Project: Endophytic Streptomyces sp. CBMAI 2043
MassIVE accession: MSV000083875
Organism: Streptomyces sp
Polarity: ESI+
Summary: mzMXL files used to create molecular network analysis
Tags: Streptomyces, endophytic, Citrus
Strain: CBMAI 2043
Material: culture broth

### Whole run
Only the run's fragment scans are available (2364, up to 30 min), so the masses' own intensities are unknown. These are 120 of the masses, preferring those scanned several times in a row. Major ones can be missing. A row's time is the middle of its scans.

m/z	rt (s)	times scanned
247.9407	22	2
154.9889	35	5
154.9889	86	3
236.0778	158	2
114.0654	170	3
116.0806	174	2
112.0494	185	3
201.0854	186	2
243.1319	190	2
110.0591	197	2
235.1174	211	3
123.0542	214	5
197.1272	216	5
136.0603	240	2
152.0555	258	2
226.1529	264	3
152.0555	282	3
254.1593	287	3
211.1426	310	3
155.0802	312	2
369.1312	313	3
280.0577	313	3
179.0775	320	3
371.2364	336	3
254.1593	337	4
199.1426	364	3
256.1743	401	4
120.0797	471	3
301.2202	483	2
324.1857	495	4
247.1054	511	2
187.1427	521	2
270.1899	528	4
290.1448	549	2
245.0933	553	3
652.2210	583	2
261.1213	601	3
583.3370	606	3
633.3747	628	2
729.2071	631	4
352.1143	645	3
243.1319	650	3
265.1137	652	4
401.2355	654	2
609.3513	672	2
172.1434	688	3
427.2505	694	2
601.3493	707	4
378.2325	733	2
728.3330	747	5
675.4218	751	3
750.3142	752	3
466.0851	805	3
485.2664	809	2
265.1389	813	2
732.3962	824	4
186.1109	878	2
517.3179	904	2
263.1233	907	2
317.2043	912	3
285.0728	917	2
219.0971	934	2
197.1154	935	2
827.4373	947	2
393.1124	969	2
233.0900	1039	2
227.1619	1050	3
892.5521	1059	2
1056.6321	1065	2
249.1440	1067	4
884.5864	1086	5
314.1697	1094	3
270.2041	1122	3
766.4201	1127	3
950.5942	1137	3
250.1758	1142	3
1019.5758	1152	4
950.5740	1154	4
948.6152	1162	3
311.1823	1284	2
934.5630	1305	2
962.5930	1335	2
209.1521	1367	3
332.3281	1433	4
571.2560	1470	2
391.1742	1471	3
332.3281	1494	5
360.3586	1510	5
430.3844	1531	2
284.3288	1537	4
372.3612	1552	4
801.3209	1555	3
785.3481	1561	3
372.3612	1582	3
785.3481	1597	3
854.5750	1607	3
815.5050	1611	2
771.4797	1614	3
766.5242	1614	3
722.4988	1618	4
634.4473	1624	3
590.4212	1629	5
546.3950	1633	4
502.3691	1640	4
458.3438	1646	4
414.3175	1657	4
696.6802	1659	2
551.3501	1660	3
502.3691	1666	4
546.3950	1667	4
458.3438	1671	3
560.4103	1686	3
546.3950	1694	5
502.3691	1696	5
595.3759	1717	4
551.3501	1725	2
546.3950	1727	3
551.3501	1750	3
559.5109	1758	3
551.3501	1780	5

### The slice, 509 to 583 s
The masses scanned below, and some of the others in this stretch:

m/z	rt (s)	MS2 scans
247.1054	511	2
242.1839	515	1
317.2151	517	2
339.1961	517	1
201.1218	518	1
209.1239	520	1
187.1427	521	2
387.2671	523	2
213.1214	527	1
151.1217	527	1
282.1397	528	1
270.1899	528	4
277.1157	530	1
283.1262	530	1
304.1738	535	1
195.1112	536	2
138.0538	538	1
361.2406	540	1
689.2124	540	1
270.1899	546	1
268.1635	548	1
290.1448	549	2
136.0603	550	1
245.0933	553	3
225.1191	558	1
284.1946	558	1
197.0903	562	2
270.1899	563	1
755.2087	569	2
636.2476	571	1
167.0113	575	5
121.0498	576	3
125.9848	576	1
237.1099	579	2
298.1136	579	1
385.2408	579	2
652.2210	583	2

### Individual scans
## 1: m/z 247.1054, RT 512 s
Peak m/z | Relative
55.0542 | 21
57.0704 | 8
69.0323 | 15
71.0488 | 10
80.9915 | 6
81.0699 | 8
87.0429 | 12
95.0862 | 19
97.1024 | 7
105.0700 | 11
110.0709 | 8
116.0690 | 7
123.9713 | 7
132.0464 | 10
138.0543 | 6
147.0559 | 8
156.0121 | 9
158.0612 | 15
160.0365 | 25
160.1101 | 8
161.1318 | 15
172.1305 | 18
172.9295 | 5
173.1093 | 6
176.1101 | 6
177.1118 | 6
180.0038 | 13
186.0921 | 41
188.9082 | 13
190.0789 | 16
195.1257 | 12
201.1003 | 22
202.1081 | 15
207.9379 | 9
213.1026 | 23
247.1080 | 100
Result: C13H15N2O3+; most likely C13H14N2O3 as [M+H]+. No structure assigned.

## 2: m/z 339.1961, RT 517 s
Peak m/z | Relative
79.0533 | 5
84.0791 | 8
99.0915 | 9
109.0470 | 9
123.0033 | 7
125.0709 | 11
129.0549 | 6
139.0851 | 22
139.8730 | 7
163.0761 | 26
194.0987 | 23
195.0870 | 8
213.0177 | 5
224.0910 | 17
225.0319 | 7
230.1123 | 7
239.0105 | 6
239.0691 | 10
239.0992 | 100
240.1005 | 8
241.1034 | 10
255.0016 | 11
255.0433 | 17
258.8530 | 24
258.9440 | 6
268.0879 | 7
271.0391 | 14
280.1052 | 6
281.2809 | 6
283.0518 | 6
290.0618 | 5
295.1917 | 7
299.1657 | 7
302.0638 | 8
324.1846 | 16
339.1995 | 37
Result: Best ion formula, uncertain: C14H28N4NaO4+. This ion alone may not settle the call.

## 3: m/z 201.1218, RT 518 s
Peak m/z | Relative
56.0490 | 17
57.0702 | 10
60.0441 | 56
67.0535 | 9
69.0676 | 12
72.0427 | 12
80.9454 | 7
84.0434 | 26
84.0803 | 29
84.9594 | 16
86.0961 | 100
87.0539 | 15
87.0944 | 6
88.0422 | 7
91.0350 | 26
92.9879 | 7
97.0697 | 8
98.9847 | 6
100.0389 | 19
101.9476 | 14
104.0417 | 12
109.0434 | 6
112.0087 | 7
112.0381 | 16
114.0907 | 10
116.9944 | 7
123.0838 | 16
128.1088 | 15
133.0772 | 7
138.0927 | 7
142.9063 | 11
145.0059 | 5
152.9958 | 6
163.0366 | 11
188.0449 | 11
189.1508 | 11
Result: C9H17N2O3+; most likely C9H16N2O3 as [M+H]+. No structure assigned. (p = 0.81).
Ranked candidates for C9H16N2O3 [M+H]+:
- CC(C)CC1N=C(O)C(CO)N=C1O: 0.14
- C=C(NC(=O)C(N)C(C)CC)C(=O)O (in silico): 0.03
- other: 0.83
Peak assignments:
- 133.0772 C8H9N2+
- 114.0907 C6H12NO+ (C3H5NO2 lost)
- 100.0389 C4H6NO2+ (C5H11NO lost)
- 86.0961 C5H12N+ (C4H5NO3 lost)
- 84.0803 C5H10N+ (C4H7NO3 lost)
- 67.0535 C5H7+ (C4H10N2O3 lost)
- 60.0441 C2H6NO+ (C7H11NO2 lost)
- 57.0702 C4H9+ (C5H8N2O3 lost)
- 56.0490 C3H6N+ (C6H11NO3 lost)

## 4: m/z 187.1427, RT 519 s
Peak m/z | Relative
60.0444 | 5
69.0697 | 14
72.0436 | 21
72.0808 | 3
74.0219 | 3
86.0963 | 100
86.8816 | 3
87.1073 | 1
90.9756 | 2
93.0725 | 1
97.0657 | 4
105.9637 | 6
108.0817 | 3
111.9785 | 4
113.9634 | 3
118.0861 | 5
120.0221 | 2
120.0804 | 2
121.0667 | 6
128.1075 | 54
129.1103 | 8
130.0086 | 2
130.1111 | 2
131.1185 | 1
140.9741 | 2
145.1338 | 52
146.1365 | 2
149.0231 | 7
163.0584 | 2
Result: N-(5-acetamidopentyl)acetamide, C9H18N2O2, [M+H]+, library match (level 2). SMILES CC(=O)NCCCCCNC(C)=O.
Peak assignments:
- 145.1338 C7H17N2O+ (C2H2O lost)
- 128.1075 C7H14NO+ (piece *CCCCCNC(C)=O)
- 86.0963 C5H12N+ (C4H7NO2 lost)
- 72.0436 C3H6NO+ (C6H13NO lost)
- 69.0697 C5H9+ (C4H10N2O2 lost)
- 60.0444 C2H6NO+ (C7H13NO lost)

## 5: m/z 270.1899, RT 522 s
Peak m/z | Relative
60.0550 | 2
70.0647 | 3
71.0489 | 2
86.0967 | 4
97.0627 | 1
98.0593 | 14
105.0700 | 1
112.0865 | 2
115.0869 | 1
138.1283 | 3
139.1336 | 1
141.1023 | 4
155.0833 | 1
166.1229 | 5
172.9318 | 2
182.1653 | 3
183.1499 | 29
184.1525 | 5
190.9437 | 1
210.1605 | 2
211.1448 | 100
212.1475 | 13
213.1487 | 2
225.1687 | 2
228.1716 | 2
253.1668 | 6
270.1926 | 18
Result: Ion formula C12H24N5O2+; adduct and structure open. (p = 1.00).
Peak assignments:
- 270.1926 precursor
- 253.1668 C12H21N4O2+ (NH3 lost)
- 211.1448 C11H19N2O2+ (CH5N3 lost)
- 183.1499 C10H19N2O+ (C2H5N3O lost)
- 166.1229 C10H16NO+ (C2H8N4O lost)
- 141.1023 C7H13N2O+ (C5H11N3O lost)
- 98.0593 C5H8NO+ (C7H16N4O lost)
- 86.0967 C5H12N+ (C7H12N4O2 lost)

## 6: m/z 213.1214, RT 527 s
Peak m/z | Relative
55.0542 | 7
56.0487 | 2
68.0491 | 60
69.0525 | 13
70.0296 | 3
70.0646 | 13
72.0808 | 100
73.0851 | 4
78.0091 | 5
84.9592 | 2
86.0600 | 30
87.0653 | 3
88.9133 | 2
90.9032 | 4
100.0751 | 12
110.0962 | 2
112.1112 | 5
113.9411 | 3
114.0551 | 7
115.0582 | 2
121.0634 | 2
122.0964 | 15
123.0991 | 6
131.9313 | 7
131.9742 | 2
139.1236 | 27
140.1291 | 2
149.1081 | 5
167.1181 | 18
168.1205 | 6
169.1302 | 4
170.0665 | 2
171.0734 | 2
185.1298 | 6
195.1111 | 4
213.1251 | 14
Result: C10H17N2O3+; most likely C10H16N2O3 as [M+H]+. No structure assigned. (p = 0.94). Class: Carboxylic acids and derivatives.
Ranked candidates for C10H16N2O3 [M+H]+:
- CC(C)C1NC(=O)C2CC(O)CN2C1=O: 0.48
- CC(C)C1NC(=O)C2C(O)CCN2C1=O: 0.06
- other: 0.46
Peak assignments:
- 213.1251 precursor
- 167.1181 C9H15N2O+ (CH2O2 lost)
- 149.1081 C9H13N2+ (CH2O2 + H2O lost)
- 139.1236 C8H15N2+ (C2H2O3 lost)
- 122.0964 C8H12N+ (C2H5NO3 lost)
- 114.0551 C5H8NO2+ (C5H9NO lost)
- 100.0751 C5H10NO+ (C5H7NO2 lost)
- 86.0600 C4H8NO+ (C6H9NO2 lost)
- 72.0808 C4H10N+ (C6H7NO3 lost)
- 70.0646 C4H8N+ (C6H9NO3 lost)
- 68.0491 C4H6N+ (C6H11NO3 lost)
- 55.0542 C4H7+ (C6H10N2O3 lost)

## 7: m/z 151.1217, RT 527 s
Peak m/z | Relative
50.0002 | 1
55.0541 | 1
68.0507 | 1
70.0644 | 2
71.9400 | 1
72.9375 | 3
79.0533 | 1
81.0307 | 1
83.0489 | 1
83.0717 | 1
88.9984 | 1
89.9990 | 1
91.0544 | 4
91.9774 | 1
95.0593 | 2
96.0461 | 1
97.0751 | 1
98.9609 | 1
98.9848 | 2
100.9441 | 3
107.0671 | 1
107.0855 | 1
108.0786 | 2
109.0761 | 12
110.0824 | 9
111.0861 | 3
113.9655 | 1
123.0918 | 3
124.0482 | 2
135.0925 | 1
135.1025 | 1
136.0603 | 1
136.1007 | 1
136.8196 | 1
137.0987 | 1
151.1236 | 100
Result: C9H15N2+; most likely C9H14N2 as [M+H]+. No structure assigned.

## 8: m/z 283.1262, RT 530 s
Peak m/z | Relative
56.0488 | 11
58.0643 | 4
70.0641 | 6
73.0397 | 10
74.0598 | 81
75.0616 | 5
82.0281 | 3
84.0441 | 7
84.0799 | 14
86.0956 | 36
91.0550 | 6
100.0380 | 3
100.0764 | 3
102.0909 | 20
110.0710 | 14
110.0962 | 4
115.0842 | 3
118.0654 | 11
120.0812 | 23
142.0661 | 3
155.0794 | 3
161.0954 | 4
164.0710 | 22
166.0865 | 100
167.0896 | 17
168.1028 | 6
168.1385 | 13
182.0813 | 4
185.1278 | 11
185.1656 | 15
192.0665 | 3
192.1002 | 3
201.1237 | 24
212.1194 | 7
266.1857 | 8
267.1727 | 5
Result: C13H19N2O5+; most likely C13H18N2O5 as [M+H]+. No structure assigned. (p = 0.81).
Ranked candidates for C13H18N2O5 [M+H]+:
- Thr-Tyr, CC(O)C(N)C(=O)NC(Cc1ccc(O)cc1)C(=O)O: 0.12
- other: 0.88
Peak assignments:
- 201.1237 C9H17N2O3+ (C4H2O2 lost)
- 185.1278 C9H17N2O2+ (C4H2O3 lost)
- 182.0813 C9H12NO3+ (C4H7NO2 lost)
- 168.1385 C10H18NO+ (C3HNO4 lost)
- 168.1028 C9H14NO2+ (C4H5NO3 lost)
- 166.0865 C9H12NO2+ (C4H7NO3 lost)
- 164.0710 C9H10NO2+ (C4H9NO3 lost)
- 161.0954 C11H13O+ (C2H6N2O4 lost)
- 120.0812 C8H10N+ (C5H9NO5 lost)
- 118.0654 C8H8N+ (C5H11NO5 lost)
- 102.0909 C5H12NO+ (C8H7NO4 lost)
- 91.0550 C7H7+ (C6H12N2O5 lost)
- 86.0956 C5H12N+ (C8H7NO5 lost)
- 84.0799 C5H10N+ (C8H9NO5 lost)
- 84.0441 C4H6NO+ (C9H13NO4 lost)
- 74.0598 C3H8NO+
- 73.0397 C2H5N2O+
- 58.0643 C3H8N+
- 56.0488 C3H6N+

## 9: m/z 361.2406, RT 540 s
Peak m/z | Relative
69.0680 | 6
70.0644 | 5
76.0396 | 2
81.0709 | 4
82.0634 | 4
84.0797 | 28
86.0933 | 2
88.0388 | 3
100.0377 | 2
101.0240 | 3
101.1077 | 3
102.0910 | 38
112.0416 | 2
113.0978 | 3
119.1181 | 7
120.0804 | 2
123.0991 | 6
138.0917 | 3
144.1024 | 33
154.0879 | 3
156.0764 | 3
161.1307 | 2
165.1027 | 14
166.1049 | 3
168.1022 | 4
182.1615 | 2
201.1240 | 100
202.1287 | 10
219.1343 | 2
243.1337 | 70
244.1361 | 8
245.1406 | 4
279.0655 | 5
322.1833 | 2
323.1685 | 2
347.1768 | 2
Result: [M+H]+ of C16H32N4O5, probably CC(=O)N(O)CCCCCNC(=O)CCC(=O)N(O)CCCCCN. (p = 0.72). Class: Fatty Acyls.
Ranked candidates for C16H32N4O5 [M+H]+:
- CC(=O)N(O)CCCCCNC(=O)CCC(=O)N(O)CCCCCN: 0.72
- other: 0.28
Peak assignments:
- 243.1337 C11H19N2O4+ (piece *C(=O)CCC(=O)NCCCCCN(O)C(C)=O)
- 201.1240 C9H17N2O3+ (C7H16N2O2 lost)
- 165.1027 C9H13N2O+
- 144.1024 C7H14NO2+ (piece *CCCCCN(O)C(C)=O)
- 119.1181 C5H15N2O+ (piece *N(O)CCCCCN)
- 102.0910 C5H12NO+
- 70.0644 C4H8N+

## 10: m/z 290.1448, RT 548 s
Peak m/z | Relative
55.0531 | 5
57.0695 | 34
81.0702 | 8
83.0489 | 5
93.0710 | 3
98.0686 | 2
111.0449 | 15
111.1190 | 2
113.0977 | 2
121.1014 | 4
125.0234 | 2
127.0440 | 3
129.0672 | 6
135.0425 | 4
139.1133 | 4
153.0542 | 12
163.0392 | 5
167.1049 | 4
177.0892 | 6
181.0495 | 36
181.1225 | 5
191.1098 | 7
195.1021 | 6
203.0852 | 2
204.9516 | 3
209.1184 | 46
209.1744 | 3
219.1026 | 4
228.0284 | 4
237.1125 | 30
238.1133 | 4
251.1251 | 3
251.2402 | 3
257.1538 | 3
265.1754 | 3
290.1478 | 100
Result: Best ion formula, uncertain: C13H21N3NaO3+. (p = 0.60).
Peak assignments:
- 290.1478 precursor
- 209.1184 C12H17O3+ (CH4N3Na lost)
- 195.1021 C11H15O3+ (C2H6N3Na lost)
- 181.1225 C11H17O2+ (C2H4N3NaO lost)
- 177.0892 C9H14NaO2+ (C4H7N3O lost)
- 167.1049 C8H16NaO2+ (C5H5N3O lost)
- 163.0392 C9H7O3+
- 153.0542 C8H9O3+ (C5H12N3Na lost)
- 135.0425 C6H8NaO2+ (C7H13N3O lost)
- 125.0234 C6H5O3+ (C7H16N3Na lost)
- 121.1014 C9H13+ (C4H8N3NaO3 lost)
- 111.0449 C6H7O2+ (C7H14N3NaO lost)
- 93.0710 C7H9+ (C6H12N3NaO3 lost)
- 83.0489 C5H7O+
- 81.0702 C6H9+
- 57.0695 C4H9+

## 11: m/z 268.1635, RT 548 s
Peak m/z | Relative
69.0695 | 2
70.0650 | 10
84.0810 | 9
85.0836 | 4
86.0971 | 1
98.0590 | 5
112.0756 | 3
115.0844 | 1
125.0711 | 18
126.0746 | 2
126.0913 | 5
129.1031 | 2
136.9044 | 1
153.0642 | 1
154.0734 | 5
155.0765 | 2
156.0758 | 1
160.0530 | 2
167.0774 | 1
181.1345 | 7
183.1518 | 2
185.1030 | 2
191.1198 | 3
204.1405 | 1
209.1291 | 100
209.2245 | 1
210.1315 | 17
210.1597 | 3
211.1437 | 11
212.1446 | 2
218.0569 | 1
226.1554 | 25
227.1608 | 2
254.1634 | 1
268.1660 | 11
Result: C13H22N3O3+; most likely C13H21N3O3 as [M+H]+. No structure assigned. (p = 0.90). Class: Carboxylic acids and derivatives.
Ranked candidates for C13H21N3O3 [M+H]+:
- CC(=O)NCCCCC1NC(=O)C2CCCN2C1=O (in silico): 0.21
- other: 0.79
Peak assignments:
- 268.1660 precursor
- 226.1554 C11H20N3O2+ (C2H2O lost)
- 211.1437 C11H19N2O2+ (C2H3NO lost)
- 209.1291 C11H17N2O2+ (C2H5NO lost)
- 181.1345 C10H17N2O+ (C3H5NO2 lost)
- 126.0913 C7H12NO+ (C6H10N2O2 lost)
- 125.0711 C6H9N2O+ (C7H13NO2 lost)
- 84.0810 C5H10N+ (C8H12N2O3 lost)
- 70.0650 C4H8N+ (C9H14N2O3 lost)

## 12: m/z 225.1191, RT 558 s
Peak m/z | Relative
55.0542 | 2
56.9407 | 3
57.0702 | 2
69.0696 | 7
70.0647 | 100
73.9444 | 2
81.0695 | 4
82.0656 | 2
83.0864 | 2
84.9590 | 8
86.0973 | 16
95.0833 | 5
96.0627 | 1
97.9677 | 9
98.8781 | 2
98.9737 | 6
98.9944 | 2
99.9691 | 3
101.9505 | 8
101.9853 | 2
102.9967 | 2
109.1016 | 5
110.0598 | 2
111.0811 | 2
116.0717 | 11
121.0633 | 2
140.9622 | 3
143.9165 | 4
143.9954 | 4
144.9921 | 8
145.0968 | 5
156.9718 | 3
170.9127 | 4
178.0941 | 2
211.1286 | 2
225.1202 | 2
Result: Best ion formula, uncertain: C9H18N2NaO3+. The call may need more than this one scan. (p = 0.54).
Peak assignments:
- 225.1202 precursor
- 145.0968 C6H13N2O2+ (C3H5NaO lost)
- 116.0717 C5H10NO2+ (C4H8NNaO lost)
- 109.1016 C8H13+ (CH5N2NaO3 lost)
- 86.0973 C5H12N+ (C4H6NNaO3 lost)
- 70.0647 C4H8N+ (C5H10NNaO3 lost)
- 69.0696 C5H9+ (C4H9N2NaO3 lost)

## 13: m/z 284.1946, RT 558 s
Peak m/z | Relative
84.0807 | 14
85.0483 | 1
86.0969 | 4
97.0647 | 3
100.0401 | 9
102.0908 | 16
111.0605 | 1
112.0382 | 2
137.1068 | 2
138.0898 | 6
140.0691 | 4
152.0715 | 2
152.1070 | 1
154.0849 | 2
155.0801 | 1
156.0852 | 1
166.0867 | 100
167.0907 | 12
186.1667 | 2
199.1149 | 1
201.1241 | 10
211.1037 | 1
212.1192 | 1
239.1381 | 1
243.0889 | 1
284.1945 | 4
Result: Ranked ion formulas (unconfirmed): C14H26N3O3+, score 0.54. Top candidate: [M+H]+ of C14H25N3O3. If C14H26N3O3+: peaks explained: 201.1241 C9H17N2O3+, 166.0867 C9H12NO2+, 102.0908 C5H12NO+, 100.0401 C4H6NO2+, 84.0807 C5H10N+.

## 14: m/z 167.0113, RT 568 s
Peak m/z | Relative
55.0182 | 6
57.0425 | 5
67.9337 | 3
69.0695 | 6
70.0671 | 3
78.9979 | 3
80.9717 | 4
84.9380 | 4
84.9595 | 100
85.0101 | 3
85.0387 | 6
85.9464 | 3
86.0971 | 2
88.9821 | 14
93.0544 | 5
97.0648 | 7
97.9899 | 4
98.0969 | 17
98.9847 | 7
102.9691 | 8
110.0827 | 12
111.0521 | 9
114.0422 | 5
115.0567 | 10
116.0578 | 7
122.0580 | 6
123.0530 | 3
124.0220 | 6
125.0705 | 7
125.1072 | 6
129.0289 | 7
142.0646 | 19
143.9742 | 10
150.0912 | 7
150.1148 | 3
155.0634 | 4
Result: Likely inorganic or metal-containing ion. A better scan would help confirm this. (p = 0.78)

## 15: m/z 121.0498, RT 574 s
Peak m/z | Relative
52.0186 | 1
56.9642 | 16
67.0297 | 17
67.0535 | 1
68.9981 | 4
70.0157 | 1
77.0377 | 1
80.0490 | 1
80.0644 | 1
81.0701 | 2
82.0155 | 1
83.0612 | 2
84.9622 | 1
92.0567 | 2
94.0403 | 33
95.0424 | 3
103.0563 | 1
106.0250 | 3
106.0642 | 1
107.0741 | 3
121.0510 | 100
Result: C5H5N4+; most likely C5H4N4 as [M+H]+. No structure assigned. A better scan would help confirm this. (p = 0.93).
Ranked candidates for C5H4N4 [M+H]+:
- Purine, c1ncc2nc[nH]c2n1: 0.34
- 1H-pyrrolo[2,3-d]imidazol-5-imine, N=C1C=c2[nH]cnc2=N1: 0.05
- 2-(1H-azirin-2-yl)-1,3,5-triazine, C1=C(c2ncncn2)N1: 0.04
- 2,4,7,8-tetrazabicyclo[4.2.1]nona-1(8),2,4,6(9)-tetraene, C1=NC=Nc2cc1[nH]n2: 0.03
- other: 0.54
Peak assignments:
- 121.0510 precursor
- 94.0403 C4H4N3+ (HCN lost)
- 67.0297 C3H3N2+ (C2H2N2 lost)

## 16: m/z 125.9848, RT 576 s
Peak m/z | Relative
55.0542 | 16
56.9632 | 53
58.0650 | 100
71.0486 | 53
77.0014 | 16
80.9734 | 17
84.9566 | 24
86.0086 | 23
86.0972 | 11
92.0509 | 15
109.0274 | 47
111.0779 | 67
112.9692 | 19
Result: No confident match or formula.

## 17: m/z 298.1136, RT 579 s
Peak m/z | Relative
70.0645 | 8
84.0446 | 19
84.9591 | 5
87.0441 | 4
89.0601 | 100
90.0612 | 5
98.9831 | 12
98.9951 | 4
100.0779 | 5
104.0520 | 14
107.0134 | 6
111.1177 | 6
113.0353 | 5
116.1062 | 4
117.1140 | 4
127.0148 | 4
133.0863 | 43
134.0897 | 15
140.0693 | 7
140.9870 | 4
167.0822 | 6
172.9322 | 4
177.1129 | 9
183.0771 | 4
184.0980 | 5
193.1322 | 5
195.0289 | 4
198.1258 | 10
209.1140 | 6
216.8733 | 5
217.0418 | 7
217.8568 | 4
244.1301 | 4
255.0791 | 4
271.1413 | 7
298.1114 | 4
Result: Best ion formula, uncertain: C14H17N3NaO3+. (p = 0.59).
Peak assignments:
- 198.1258 C12H17NNa+ (C2N2O3 lost)
- 184.0980 C9H14NO3+ (C5H3N2Na lost)
- 183.0771 C8H11N2O3+ (C6H6NNa lost)
- 167.0822 C8H11N2O2+ (C6H6NNaO lost)
- 140.0693 C5H11NNaO2+ (C9H6N2O lost)
- 113.0353 C4H5N2O2+ (C10H12NNaO lost)
- 111.1177 C8H15+ (C6H2N3NaO3 lost)
- 98.9951 C4N2Na+ (C10H17NO3 lost)
- 84.0446 C4H6NO+
- 70.0645 C4H8N+

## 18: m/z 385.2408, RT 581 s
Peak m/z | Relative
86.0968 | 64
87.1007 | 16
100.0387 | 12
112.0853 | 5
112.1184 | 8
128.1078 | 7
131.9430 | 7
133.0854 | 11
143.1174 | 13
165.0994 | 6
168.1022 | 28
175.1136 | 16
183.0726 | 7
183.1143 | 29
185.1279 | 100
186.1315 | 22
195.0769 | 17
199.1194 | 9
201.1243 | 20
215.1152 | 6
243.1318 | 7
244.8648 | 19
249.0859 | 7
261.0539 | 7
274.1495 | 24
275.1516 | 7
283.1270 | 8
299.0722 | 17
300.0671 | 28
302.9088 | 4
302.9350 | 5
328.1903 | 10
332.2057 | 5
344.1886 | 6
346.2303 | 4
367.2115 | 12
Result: Best ion formula, uncertain: C18H33N4O5+. (p = 0.59).
Peak assignments:
- 367.2115 C18H29N3O5+•
- 201.1243 C9H17N2O3+ (C9H16N2O2 lost)
- 199.1194 C8H15N4O2+ (C10H18O3 lost)
- 195.0769 C9H11N2O3+ (C9H22N2O2 lost)
- 185.1279 C9H17N2O2+
- 168.1022 C9H14NO2+
- 165.0994 C4H13N4O3+
- 143.1174 C7H15N2O+
- 128.1078 C7H14NO+
- 100.0387 C4H6NO2+
- 86.0968 C5H12N+

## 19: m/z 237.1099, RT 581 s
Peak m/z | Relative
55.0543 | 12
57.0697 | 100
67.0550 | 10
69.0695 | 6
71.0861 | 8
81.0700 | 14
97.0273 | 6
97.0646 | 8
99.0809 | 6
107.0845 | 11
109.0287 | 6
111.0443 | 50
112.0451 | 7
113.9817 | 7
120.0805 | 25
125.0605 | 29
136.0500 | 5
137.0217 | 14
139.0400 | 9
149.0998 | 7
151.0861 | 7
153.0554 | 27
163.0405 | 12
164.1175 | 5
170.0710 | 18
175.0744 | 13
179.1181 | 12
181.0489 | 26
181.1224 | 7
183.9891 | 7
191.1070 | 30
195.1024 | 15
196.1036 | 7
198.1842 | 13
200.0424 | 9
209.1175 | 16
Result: Losses from the precursor: CO to 209.1175, C2H2O to 195.1024, CH2O2 to 191.1070, C4H8 to 181.0489. Ranked ion formulas (unconfirmed): C13H17O4+, score 0.81. Top candidate: [M+H]+ of C13H16O4. If C13H17O4+: peaks explained: 209.1175 C12H17O3+, 195.1024 C11H15O3+, 191.1070 C12H15O2+, 181.1224 C11H17O2+, 181.0489 C9H9O4+, 153.0554 C8H9O3+, 139.0400 C7H7O3+, 125.0605 C7H9O2+, 111.0443 C6H7O2+, 109.0287 C6H5O2+, 99.0809 C6H11O+, 97.0646 C6H9O+, 81.0700 C6H9+, 71.0861 C5H11+, 69.0695 C5H9+, 67.0550 C5H7+, 57.0697 C4H9+, 55.0543 C4H7+.

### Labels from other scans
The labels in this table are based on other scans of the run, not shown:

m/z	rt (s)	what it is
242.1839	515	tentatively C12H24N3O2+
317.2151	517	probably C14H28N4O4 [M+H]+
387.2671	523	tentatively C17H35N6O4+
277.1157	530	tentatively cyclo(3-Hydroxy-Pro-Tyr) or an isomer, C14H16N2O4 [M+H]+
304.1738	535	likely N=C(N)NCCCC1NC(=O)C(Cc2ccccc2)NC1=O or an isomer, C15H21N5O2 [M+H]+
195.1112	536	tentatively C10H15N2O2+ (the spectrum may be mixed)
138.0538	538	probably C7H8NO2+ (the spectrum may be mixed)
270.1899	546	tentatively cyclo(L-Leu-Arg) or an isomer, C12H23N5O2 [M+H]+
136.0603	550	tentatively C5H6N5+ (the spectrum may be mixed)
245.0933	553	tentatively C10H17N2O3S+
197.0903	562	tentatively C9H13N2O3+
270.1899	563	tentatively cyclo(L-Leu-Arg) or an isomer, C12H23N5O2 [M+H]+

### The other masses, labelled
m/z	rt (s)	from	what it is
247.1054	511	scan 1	probably C13H14N2O3 [M+H]+
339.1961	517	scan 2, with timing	probably [M+Na]+ of the molecule that gives 317.2151 (C14H28N4O4)
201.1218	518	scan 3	probably C9H16N2O3 [M+H]+
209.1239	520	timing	probably [M+Na]+ of the molecule that gives 187.1427 (putatively N-(5-acetamidopentyl)acetamide)
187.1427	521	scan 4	putatively N-(5-acetamidopentyl)acetamide, C9H18N2O2 [M+H]+
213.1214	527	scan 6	probably C10H16N2O3 [M+H]+
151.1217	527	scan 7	probably C9H14N2 [M+H]+
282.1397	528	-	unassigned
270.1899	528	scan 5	C12H24N5O2+
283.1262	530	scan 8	probably C13H18N2O5 [M+H]+
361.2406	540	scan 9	likely CC(=O)N(O)CCCCCNC(=O)CCC(=O)N(O)CCCCCN, C16H32N4O5 [M+H]+
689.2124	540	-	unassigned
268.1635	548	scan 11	probably C13H21N3O3 [M+H]+
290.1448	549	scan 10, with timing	probably [M+Na]+ of the molecule that gives 268.1635 (C13H21N3O3)
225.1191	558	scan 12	tentatively C9H18N2NaO3+
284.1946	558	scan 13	unassigned
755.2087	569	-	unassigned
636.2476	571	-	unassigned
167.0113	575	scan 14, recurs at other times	probably an inorganic or metal-containing ion (perhaps background, or a peak's tail)
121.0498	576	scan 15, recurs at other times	probably C5H4N4 [M+H]+ (perhaps background, or a peak's tail)
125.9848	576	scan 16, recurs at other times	unassigned (perhaps background, or a peak's tail)
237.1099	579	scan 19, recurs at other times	unassigned (perhaps background, or a peak's tail)
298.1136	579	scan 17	tentatively C14H17N3NaO3+
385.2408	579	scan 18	tentatively C18H33N4O5+
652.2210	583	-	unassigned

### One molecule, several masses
- At 517 s, 2 masses probably come from one molecule, C14H28N4O4: 317.2151 [M+H]+ and 339.1961 [M+Na]+.
- At 521 s, 2 masses probably come from one molecule, putatively N-(5-acetamidopentyl)acetamide (C9H18N2O2): 187.1427 [M+H]+ and 209.1239 [M+Na]+.
- At 548 s, 2 masses probably come from one molecule, C13H21N3O3: 268.1635 [M+H]+ and 290.1448 [M+Na]+.